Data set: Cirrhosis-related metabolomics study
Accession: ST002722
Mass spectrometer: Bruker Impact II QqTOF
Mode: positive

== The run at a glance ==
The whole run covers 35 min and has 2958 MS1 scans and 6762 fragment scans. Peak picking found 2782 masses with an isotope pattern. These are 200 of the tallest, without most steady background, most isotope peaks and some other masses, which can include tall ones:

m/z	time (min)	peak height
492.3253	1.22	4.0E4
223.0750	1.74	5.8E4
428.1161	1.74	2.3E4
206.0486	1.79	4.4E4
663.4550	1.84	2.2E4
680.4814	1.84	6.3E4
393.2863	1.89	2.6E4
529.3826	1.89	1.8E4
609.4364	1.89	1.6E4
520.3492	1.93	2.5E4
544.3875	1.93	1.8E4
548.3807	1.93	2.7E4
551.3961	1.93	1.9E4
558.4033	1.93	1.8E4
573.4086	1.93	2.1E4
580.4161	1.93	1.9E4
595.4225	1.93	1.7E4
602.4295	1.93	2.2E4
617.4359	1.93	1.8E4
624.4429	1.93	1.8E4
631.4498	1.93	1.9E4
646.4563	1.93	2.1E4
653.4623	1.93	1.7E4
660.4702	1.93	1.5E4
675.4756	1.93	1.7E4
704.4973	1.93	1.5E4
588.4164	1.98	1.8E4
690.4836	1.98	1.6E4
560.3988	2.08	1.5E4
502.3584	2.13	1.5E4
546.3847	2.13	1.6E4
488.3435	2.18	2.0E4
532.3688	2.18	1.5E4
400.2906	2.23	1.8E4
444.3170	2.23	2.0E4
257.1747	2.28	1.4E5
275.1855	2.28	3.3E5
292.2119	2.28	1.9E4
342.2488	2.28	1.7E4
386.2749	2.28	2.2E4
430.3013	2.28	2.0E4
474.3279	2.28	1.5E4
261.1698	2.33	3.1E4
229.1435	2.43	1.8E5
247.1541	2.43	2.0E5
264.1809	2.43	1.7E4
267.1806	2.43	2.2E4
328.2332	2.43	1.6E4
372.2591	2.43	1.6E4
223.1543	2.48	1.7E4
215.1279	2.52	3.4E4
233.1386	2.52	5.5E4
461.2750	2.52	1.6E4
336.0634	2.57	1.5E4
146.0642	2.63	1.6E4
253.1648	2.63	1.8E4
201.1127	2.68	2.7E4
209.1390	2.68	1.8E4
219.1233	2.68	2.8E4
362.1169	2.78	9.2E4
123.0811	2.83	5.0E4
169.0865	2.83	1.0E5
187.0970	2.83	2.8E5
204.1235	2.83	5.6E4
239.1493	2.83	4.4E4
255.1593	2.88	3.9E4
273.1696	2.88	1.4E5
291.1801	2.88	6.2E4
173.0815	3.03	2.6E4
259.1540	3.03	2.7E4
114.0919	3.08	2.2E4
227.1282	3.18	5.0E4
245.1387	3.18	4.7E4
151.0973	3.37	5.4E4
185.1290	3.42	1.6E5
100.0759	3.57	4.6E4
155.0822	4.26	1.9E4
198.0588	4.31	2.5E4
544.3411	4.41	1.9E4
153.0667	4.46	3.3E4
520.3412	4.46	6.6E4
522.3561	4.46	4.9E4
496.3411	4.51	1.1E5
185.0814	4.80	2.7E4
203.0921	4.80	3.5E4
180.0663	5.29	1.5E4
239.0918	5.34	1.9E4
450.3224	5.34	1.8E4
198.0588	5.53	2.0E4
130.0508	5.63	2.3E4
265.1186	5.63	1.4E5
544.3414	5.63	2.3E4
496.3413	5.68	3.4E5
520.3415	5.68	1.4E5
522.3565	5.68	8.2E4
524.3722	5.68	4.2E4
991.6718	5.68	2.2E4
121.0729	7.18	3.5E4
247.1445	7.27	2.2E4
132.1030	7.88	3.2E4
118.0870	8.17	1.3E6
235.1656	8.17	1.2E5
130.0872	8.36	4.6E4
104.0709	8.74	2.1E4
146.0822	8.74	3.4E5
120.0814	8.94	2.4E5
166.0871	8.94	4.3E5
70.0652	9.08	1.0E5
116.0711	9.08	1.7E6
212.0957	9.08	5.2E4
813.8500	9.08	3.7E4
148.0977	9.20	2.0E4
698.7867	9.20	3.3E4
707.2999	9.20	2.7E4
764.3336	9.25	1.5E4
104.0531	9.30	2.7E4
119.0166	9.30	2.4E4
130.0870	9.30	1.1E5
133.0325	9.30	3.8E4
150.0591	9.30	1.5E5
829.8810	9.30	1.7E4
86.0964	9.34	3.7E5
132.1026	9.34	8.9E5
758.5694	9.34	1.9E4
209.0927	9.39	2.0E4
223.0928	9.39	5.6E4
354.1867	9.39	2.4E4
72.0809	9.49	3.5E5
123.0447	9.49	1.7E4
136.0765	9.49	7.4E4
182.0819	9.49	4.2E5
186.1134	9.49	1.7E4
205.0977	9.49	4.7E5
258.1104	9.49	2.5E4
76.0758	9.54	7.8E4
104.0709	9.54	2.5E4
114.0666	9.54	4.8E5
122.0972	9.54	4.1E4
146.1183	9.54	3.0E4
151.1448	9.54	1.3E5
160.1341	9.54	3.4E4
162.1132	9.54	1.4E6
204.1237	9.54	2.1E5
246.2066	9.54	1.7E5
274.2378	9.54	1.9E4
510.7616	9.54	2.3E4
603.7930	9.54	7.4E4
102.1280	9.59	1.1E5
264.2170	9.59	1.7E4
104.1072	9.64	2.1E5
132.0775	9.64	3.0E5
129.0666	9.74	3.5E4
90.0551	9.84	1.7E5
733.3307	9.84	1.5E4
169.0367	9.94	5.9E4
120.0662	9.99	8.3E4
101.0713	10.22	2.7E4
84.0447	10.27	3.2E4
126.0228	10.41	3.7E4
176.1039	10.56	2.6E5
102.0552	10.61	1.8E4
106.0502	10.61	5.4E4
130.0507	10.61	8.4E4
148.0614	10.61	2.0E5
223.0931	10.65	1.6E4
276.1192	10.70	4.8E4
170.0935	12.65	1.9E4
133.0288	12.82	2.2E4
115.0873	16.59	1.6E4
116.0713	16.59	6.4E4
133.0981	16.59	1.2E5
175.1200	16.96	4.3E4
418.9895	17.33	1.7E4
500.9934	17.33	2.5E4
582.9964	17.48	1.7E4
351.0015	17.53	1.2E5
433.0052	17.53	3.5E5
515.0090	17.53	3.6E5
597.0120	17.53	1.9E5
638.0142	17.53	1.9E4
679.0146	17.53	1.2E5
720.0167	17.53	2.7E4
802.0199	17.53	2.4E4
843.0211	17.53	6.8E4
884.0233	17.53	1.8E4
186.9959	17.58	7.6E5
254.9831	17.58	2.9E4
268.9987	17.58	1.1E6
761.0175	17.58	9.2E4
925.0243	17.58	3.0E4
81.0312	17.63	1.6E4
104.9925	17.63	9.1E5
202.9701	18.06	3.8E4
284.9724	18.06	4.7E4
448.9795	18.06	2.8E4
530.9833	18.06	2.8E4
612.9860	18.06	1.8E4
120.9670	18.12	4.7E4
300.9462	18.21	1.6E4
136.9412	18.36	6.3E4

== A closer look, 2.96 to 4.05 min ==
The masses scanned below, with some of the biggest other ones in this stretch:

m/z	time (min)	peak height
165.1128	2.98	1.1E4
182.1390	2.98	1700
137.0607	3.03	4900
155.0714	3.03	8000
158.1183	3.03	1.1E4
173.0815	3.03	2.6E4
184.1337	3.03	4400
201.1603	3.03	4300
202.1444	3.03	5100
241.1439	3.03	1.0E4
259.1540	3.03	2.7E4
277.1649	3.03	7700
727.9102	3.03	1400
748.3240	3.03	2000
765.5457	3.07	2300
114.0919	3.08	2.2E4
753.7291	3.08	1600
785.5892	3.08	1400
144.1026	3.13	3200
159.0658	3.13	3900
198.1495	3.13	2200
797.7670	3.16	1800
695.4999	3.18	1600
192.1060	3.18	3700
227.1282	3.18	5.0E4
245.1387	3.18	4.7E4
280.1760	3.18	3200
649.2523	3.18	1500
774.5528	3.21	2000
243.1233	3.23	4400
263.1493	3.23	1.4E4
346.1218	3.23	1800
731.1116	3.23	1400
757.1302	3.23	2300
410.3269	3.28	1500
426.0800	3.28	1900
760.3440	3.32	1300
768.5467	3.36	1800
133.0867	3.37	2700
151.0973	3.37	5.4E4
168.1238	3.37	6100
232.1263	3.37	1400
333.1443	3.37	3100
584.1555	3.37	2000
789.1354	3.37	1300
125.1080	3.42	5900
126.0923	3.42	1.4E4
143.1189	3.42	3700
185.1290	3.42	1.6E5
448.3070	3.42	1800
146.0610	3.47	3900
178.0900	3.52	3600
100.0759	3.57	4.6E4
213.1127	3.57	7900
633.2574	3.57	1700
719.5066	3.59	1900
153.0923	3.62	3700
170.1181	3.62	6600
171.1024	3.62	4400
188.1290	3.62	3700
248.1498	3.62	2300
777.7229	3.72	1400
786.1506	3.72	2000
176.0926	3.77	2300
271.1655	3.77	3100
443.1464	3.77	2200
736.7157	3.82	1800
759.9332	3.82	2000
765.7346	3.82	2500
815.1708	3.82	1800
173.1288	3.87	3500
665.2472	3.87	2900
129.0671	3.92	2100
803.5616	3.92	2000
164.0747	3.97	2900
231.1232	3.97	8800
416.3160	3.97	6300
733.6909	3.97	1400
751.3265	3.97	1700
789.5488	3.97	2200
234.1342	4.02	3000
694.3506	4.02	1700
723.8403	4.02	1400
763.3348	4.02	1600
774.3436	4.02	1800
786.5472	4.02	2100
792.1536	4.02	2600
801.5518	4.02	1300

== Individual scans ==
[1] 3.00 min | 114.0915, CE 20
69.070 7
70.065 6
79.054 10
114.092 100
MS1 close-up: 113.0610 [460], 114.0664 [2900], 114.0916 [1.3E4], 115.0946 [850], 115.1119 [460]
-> Neutral losses: H2O + NH3 to 79.054, CH3NO to 69.070. Assigned ions: 79.054 C6H7+, 70.065 C4H8N+, 69.070 C5H9+. Ion C6H12NO+, likely [M+H]+ of C6H11NO; structure open.
Ranked candidates for C6H11NO [M+H]+: 4-amino-4-methylcyclopent-2-en-1-ol, CC1(N)C=CC(O)C1 (0.05); Cyclohexanone oxime, ON=C1CCCCC1 (0.03); 5-aminobicyclo[2.1.1]hexan-2-ol, NC1C2CC(O)C1C2 (0.03); none of these (0.89)

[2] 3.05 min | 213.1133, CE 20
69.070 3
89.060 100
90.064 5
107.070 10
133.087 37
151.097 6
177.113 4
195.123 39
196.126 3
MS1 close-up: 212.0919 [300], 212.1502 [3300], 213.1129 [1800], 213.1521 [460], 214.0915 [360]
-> Ion formula probably C11H17O4+. May be an in-source fragment.

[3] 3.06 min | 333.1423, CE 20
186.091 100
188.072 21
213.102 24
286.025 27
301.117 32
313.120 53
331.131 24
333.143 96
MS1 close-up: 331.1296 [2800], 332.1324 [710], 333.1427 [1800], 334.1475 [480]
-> Neutral losses: CH4O to 301.117. Ion C17H21N2O5+, likely [M+H]+ of C17H20N2O5; structure open. A better scan would help confirm this.

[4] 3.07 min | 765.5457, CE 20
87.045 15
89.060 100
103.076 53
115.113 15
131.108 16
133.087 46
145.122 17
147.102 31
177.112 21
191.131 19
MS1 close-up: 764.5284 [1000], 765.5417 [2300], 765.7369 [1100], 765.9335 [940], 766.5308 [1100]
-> Small ions: 89.060 C4H9O2+, 87.045 C4H7O2+. Formula: undetermined. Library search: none. The spectrum may be mixed.

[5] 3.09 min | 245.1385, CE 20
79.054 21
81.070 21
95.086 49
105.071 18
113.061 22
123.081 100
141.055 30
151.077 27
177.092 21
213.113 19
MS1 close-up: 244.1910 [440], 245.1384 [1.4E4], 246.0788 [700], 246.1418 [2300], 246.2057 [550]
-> Peaks explained: 151.077 C9H11O2+, 141.055 C7H9O3+, 123.081 C8H11O+, 95.086 C7H11+. Composition C12H21O5+; not identified further.

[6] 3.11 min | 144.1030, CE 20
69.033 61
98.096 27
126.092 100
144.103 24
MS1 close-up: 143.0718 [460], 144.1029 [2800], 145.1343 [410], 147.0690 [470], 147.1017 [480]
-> Fragments: 126.092 C7H12NO+, 69.033 C4H5O+. Composition C7H14NO2+; not identified further.

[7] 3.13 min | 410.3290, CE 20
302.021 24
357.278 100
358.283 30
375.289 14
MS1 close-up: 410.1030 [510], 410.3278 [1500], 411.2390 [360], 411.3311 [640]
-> Peaks explained: 375.289 C24H39O3+, 357.278 C24H37O2+. Ion C24H44NO4+, likely [M+NH4]+ of C24H40O4; structure open. Likely class: Steroids and steroid derivatives.
Ranked candidates for C24H40O4 [M+NH4]+: ChenoDeoxyCholic acid, CC(CCC(=O)O)C1CCC2C3C(O)CC4CC(O)CCC4(C)C3CCC12C (0.27); none of these (0.73)

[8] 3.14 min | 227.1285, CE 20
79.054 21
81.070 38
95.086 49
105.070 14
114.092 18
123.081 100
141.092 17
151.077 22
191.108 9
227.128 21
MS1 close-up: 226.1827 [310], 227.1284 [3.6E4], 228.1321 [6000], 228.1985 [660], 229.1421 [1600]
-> Neutral losses: C5H8O4 to 95.086, C6H10O4 to 81.070. Assigned ions: 151.077 C9H11O2+, 141.092 C8H13O2+, 123.081 C8H11O+, 95.086 C7H11+, 81.070 C6H9+, 79.054 C6H7+. Ion C12H19O4+, likely [M+H]+ of C12H18O4; structure open.

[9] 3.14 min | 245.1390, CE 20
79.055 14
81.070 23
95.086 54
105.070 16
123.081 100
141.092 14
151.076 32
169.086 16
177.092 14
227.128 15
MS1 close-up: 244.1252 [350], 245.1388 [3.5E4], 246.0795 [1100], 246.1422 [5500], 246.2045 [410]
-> Neutral losses: H2O to 227.128. Peaks explained: 151.076 C9H11O2+, 123.081 C8H11O+, 95.086 C7H11+. Ion C12H21O5+, likely [M+H]+ of C12H20O5; structure open.

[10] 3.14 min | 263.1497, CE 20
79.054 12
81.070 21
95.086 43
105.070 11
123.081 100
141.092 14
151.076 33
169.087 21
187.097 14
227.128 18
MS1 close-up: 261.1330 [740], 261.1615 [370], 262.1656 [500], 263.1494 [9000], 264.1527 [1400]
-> Fragment formulas: 123.081 C8H11O+, 95.086 C7H11+. Ion C12H23O6+, likely [M+H]+ of C12H22O6; structure open.

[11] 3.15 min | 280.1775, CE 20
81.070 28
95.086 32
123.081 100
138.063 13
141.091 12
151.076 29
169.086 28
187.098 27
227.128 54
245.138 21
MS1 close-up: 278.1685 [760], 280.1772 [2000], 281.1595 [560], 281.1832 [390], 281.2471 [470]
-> Comes out with scan 10, and the two masses fit one molecule, C12H22O6, as [M+H]+ there and [M+NH4]+ here. So this ion is probably C12H26NO6+.

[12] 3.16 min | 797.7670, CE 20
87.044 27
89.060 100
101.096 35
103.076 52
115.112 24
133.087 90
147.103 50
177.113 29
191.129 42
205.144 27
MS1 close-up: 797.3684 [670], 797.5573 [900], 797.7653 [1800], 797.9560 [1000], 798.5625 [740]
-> Small ions: 89.060 C4H9O2+, 87.044 C4H7O2+. Formula: undetermined. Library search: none. The spectrum may be mixed.

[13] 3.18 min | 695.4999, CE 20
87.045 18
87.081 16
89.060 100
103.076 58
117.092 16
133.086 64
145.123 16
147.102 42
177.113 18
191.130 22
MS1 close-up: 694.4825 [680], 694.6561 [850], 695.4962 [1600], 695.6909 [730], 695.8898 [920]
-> Small ions: 89.060 C4H9O2+, 87.045 C4H7O2+. Formula: undetermined. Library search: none. The spectrum may be mixed.

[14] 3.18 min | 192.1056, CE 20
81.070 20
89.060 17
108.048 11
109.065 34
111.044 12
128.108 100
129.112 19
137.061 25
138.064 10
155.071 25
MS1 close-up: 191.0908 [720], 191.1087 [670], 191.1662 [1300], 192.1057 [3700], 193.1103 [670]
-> Small ions: 89.060 C4H9O2+. Tentative formulas, best first: C8H18NO2S+ 0.20. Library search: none.

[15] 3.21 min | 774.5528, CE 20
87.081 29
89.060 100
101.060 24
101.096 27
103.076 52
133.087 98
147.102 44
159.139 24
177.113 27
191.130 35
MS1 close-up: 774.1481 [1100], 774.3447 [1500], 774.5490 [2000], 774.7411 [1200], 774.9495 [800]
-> Small ions: 89.060 C4H9O2+. Formula: undetermined. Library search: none. The spectrum may be mixed.

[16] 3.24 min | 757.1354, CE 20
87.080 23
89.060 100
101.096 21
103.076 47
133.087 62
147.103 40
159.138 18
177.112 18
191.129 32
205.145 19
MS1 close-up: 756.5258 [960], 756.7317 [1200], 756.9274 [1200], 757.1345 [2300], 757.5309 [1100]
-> Small ions: 89.060 C4H9O2+. Tentative formulas, best first: C45H25O12+ 0.29; C38H29O17+ 0.28; C27H33O25+ 0.24. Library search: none. The spectrum may be mixed.

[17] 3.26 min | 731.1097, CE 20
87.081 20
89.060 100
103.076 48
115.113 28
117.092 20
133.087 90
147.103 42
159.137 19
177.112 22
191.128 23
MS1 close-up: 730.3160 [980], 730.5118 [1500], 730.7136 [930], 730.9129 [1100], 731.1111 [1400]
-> Small ions: 89.060 C4H9O2+. Tentative formulas, best first: C32H27O20+ 0.32. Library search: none. The spectrum may be mixed.

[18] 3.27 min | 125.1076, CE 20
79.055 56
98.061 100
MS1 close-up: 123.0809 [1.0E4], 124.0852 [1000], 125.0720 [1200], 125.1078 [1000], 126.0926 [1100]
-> Composition C7H13N2+; not identified further. Another ion of the same compound would help confirm this. Much of the strong signal is not assigned to this ion. The spectrum may be mixed.

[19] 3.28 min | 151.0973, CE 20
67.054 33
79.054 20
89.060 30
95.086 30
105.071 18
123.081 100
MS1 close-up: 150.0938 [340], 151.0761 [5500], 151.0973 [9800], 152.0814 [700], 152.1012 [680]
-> Fragments: 89.060 C4H9O2+, 79.054 C6H7+, 67.054 C5H7+. Composition C6H15O4+; not identified further. Much of the strong signal is not assigned to this ion.

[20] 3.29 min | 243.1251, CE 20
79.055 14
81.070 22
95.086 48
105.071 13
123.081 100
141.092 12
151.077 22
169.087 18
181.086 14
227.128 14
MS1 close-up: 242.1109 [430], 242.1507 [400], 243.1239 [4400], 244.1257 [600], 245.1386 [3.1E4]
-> Fragment formulas: 151.077 C9H11O2+, 123.081 C8H11O+, 95.086 C7H11+, 81.070 C6H9+. Composition C12H19O5+; not identified further.

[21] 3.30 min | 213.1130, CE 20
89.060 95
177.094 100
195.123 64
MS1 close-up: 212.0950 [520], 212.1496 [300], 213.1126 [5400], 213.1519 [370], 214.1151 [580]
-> Ion formula probably C11H17O4+. May be an in-source fragment.

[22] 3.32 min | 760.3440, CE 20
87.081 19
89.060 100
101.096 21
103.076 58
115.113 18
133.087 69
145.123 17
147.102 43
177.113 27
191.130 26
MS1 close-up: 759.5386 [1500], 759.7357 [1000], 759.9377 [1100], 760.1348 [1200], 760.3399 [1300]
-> Small ions: 89.060 C4H9O2+. Formula: undetermined. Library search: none. The spectrum may be mixed.

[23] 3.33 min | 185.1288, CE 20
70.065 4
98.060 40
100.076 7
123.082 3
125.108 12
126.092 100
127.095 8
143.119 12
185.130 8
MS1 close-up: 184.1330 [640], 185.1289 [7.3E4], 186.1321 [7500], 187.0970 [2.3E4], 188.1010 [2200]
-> Neutral losses: C2H2O to 143.119, C2H4O2 to 125.108. Assigned product ions: 143.119 C7H15N2O+, 126.092 C7H12NO+, 125.108 C7H13N2+, 100.076 C5H10NO+, 98.060 C5H8NO+, 70.065 C4H8N+. Likely N-[3-(2-oxopyrrolidin-1-yl)propyl]acetamide, CC(=O)NCCCN1CCCC1=O (C9H16N2O2, [M+H]+). Likely class: Pyrrolidines.
Ranked candidates for C9H16N2O2 [M+H]+: N-[3-(2-oxopyrrolidin-1-yl)propyl]acetamide, CC(=O)NCCCN1CCCC1=O (0.77); none of these (0.23)

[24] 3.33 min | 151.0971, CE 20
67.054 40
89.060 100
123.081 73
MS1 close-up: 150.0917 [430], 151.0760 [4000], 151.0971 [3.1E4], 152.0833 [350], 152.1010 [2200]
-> Peaks explained: 89.060 C4H9O2+, 67.054 C5H7+. Ion C6H15O4+, likely [M+H]+ of C6H14O4; structure open.
Ranked candidates for C6H14O4 [M+H]+: Triethylene glycol, OCCOCCOCCO (0.39); none of these (0.61)

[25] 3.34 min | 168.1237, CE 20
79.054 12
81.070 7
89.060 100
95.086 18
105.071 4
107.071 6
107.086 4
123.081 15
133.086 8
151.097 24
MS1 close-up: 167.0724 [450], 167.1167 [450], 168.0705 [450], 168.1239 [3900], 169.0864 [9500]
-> Elutes with scan 24, and together they fit one molecule, C6H14O4, as [M+H]+ there and [M+NH4]+ here. Neutral losses: NH3 to 151.097. Fragments: 151.097 C6H15O4+, 89.060 C4H9O2+, 79.054 C6H7+. Likely Triethylene glycol, OCCOCCOCCO (C6H14O4, [M+NH4]+). Likely class: Organooxygen compounds.
Ranked candidates for C6H14O4 [M+NH4]+: Triethylene glycol, OCCOCCOCCO (0.78); none of these (0.22)

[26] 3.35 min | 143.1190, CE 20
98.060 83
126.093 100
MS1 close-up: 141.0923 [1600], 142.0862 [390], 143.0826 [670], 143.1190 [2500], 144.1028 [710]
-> Appears at about the same time as scan 23, which has this ion among its fragments, so it may be a piece broken off in the ion source. From this scan alone: Neutral losses: NH3 to 126.093, C2H7N to 98.060. Peaks explained: 126.093 C7H12NO+, 98.060 C5H8NO+. Likely 1-(3-aminopropyl)pyrrolidin-2-one, NCCCN1CCCC1=O (C7H14N2O, [M+H]+). Likely class: Pyrrolidines.
Ranked candidates for C7H14N2O [M+H]+: 1-(3-aminopropyl)pyrrolidin-2-one, NCCCN1CCCC1=O (0.76); none of these (0.24)

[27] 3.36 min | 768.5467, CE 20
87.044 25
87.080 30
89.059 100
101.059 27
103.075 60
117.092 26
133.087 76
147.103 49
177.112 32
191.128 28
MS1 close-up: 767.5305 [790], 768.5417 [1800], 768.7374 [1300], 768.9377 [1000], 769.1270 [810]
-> Small ions: 89.059 C4H9O2+, 87.044 C4H7O2+. Formula: undetermined. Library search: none. The spectrum may be mixed.

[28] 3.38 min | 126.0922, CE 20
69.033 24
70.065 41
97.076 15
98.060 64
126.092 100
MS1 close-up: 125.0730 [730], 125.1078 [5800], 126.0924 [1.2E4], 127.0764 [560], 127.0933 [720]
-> Comes out with scan 23, which has this ion among its fragments, so it may be a piece broken off in the ion source. Without that clue: Composition C7H12NO+; not identified further. May be an in-source fragment.

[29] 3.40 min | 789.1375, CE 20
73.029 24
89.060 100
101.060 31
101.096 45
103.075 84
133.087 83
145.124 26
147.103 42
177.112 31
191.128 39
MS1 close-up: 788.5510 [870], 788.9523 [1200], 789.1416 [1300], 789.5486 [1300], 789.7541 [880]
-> Small ions: 89.060 C4H9O2+, 73.029 C3H5O2+. Formula: undetermined. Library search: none. The spectrum may be mixed.

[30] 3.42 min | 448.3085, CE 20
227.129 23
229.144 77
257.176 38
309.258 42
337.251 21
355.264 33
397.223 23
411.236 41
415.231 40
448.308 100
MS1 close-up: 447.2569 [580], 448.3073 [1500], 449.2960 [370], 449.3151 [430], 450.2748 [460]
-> Composition C26H42NO5+; not identified further. Likely class: Steroids and steroid derivatives. A better scan would help confirm this.

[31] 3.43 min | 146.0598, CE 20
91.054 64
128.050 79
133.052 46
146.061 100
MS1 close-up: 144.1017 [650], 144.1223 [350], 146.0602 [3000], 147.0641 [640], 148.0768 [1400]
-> Fragments: 128.050 C9H6N+, 91.054 C7H7+. Composition C9H8NO+; not identified further.

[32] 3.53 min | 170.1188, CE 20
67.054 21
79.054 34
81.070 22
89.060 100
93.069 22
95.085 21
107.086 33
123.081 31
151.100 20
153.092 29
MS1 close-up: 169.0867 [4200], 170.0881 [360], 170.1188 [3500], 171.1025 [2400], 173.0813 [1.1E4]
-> Assigned ions: 153.092 C9H13O2+, 123.081 C8H11O+, 107.086 C8H11+, 93.069 C7H9+, 81.070 C6H9+, 79.054 C6H7+. Composition C9H16NO2+; not identified further.

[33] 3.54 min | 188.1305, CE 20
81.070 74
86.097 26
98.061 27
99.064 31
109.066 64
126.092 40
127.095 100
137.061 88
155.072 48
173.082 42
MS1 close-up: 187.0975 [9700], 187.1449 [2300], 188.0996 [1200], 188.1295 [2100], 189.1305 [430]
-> Composition C9H18NO3+; not identified further. Another ion of the same compound would help confirm this.

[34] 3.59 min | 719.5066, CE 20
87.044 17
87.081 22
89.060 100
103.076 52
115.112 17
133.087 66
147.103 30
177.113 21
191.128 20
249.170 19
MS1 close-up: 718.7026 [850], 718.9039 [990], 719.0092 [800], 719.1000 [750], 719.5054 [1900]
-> Small ions: 89.060 C4H9O2+, 87.044 C4H7O2+. Tentative formulas, best first: C42H71O9+ 0.11. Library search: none. The spectrum may be mixed.

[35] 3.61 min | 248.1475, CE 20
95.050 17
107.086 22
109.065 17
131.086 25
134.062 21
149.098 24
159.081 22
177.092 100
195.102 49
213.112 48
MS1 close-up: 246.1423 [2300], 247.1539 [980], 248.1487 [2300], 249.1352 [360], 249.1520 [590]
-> Peaks explained: 195.102 C11H15O3+, 177.092 C11H13O2+. Composition C11H22NO5+; not identified further.

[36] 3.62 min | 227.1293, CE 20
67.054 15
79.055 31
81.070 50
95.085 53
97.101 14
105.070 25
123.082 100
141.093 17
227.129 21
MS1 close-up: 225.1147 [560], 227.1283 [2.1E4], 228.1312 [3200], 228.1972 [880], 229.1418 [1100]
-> This mass peaks at the same time as that of scan 9, and together they fit one molecule, C12H20O5, as [M+H]+ there and [M+H-H2O]+ here. So this ion is probably C12H19O4+.

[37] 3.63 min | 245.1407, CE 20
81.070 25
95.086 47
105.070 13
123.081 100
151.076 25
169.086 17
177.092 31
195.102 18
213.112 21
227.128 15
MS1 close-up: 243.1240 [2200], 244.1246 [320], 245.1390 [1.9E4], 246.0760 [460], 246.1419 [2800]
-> Ion formula probably C12H21O5+. Another ion of the same compound would help confirm this.

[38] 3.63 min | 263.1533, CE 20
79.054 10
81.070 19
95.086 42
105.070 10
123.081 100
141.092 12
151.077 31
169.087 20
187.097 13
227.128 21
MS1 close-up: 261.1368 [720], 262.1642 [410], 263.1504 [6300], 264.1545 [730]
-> Fragment formulas: 227.128 C12H19O4+, 151.077 C9H11O2+, 123.081 C8H11O+, 95.086 C7H11+. Ion C12H23O6+, likely [M+H]+ of C12H22O6; structure open.

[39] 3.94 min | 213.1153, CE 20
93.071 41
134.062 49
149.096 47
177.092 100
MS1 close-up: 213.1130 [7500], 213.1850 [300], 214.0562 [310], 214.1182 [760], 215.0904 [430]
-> Ion C11H17O4+, likely [M+H]+ of C11H16O4; structure open. A better scan would help confirm this.

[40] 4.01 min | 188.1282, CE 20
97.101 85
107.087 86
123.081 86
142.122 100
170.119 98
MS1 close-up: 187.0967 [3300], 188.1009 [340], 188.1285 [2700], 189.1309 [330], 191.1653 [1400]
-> Ion C9H18NO3+, likely [M+H]+ of C9H17NO3; structure open.
Ranked candidates for C9H17NO3 [M+H]+: 9-amino-8-oxononanoic acid, NCC(=O)CCCCCCC(=O)O (0.23); 8-amino-7-oxononanoic acid, CC(N)C(=O)CCCCCC(=O)O (0.15); none of these (0.62)

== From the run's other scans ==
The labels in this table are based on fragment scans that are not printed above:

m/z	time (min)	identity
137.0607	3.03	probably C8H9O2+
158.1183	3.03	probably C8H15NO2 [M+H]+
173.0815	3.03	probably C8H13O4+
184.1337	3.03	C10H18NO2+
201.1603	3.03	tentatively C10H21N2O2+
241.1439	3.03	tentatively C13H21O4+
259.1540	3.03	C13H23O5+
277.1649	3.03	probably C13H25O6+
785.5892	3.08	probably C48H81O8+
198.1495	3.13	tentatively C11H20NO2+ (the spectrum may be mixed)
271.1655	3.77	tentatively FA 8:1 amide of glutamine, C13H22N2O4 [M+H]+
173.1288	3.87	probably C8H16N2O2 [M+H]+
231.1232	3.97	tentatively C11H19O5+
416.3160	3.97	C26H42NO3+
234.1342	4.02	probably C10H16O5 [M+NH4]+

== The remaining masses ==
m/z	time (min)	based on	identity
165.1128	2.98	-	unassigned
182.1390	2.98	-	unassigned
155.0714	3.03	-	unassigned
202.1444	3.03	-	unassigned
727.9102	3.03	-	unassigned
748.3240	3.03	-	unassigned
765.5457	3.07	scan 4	unassigned
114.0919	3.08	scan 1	probably C6H11NO [M+H]+
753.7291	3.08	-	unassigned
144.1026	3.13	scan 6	C7H14NO2+
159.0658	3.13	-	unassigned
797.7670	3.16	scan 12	unassigned
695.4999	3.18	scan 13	unassigned
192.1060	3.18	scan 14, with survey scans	probably an isotope peak of 190.1080
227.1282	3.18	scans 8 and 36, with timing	probably [M+H-2H2O]+ of the molecule that gives 263.1493 (C12H22O6)
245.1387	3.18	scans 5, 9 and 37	probably C12H20O5 [M+H]+, in a PEG-type series, so probably a contaminant
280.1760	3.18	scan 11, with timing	probably [M+NH4]+ of the molecule that gives 263.1493 (C12H22O6)
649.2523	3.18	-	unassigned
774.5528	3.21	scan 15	unassigned
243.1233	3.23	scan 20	C12H19O5+
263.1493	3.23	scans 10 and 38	probably C12H22O6 [M+H]+
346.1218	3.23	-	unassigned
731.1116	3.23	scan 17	unassigned
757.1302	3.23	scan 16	unassigned
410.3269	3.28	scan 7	probably C24H40O4 [M+NH4]+
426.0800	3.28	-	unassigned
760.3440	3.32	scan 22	unassigned
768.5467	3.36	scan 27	unassigned
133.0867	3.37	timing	probably [M+H-H2O]+ of the molecule that gives 168.1238 (likely Triethylene glycol), usually a lab contaminant
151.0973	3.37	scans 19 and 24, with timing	probably [M+H]+ of the molecule that gives 168.1238 (likely Triethylene glycol), usually a lab contaminant
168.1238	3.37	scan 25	likely Triethylene glycol, C6H14O4 [M+NH4]+, usually a lab contaminant
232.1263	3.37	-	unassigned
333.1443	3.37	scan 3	probably C17H20N2O5 [M+H]+
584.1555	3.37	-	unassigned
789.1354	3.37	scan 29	unassigned
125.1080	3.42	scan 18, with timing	C7H13N2+, probably an in-source fragment of the molecule that gives 185.1290 (likely N-[3-(2-oxopyrrolidin-1-yl)propyl]acetamide)
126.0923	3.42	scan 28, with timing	C7H12NO+, probably an in-source fragment of the molecule that gives 185.1290 (likely N-[3-(2-oxopyrrolidin-1-yl)propyl]acetamide)
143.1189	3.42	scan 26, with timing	likely 1-(3-aminopropyl)pyrrolidin-2-one, C7H14N2O [M+H]+, though it may just be an in-source fragment of the molecule that gives 185.1290 (likely N-[3-(2-oxopyrrolidin-1-yl)propyl]acetamide)
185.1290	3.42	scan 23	likely N-[3-(2-oxopyrrolidin-1-yl)propyl]acetamide, C9H16N2O2 [M+H]+
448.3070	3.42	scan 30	probably C26H42NO5+
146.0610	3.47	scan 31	C9H8NO+
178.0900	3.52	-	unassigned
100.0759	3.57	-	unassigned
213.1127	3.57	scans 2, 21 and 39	probably C11H16O4 [M+H]+
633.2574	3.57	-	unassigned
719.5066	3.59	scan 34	unassigned
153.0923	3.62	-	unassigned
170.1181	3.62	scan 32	C9H16NO2+
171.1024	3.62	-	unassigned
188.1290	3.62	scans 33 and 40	probably C9H17NO3 [M+H]+
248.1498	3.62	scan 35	C11H22NO5+
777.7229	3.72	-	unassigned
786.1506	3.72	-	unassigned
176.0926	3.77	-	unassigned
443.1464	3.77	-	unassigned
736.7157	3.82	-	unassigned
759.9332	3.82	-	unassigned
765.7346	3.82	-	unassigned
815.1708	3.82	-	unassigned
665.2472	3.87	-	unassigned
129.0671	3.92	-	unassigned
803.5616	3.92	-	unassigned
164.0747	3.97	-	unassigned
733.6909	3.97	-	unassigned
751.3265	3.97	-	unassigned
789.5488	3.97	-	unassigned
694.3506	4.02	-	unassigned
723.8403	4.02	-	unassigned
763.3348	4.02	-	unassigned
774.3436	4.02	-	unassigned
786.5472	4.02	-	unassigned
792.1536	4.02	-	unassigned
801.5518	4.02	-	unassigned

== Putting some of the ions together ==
- At 3.23 min, 3 masses probably come from one molecule, C12H22O6: 263.1493 [M+H]+, 280.1760 [M+NH4]+ and 227.1282 [M+H-2H2O]+.
- At 3.37 min, 3 masses probably come from one molecule, likely Triethylene glycol (C6H14O4), usually a lab contaminant: 168.1238 [M+NH4]+, 151.0973 [M+H]+ and 133.0867 [M+H-H2O]+.
- At 3.42 min, 3 masses probably come from one molecule, likely N-[3-(2-oxopyrrolidin-1-yl)propyl]acetamide (C9H16N2O2): 185.1290 [M+H]+, 125.1080 fragment and 126.0923 fragment.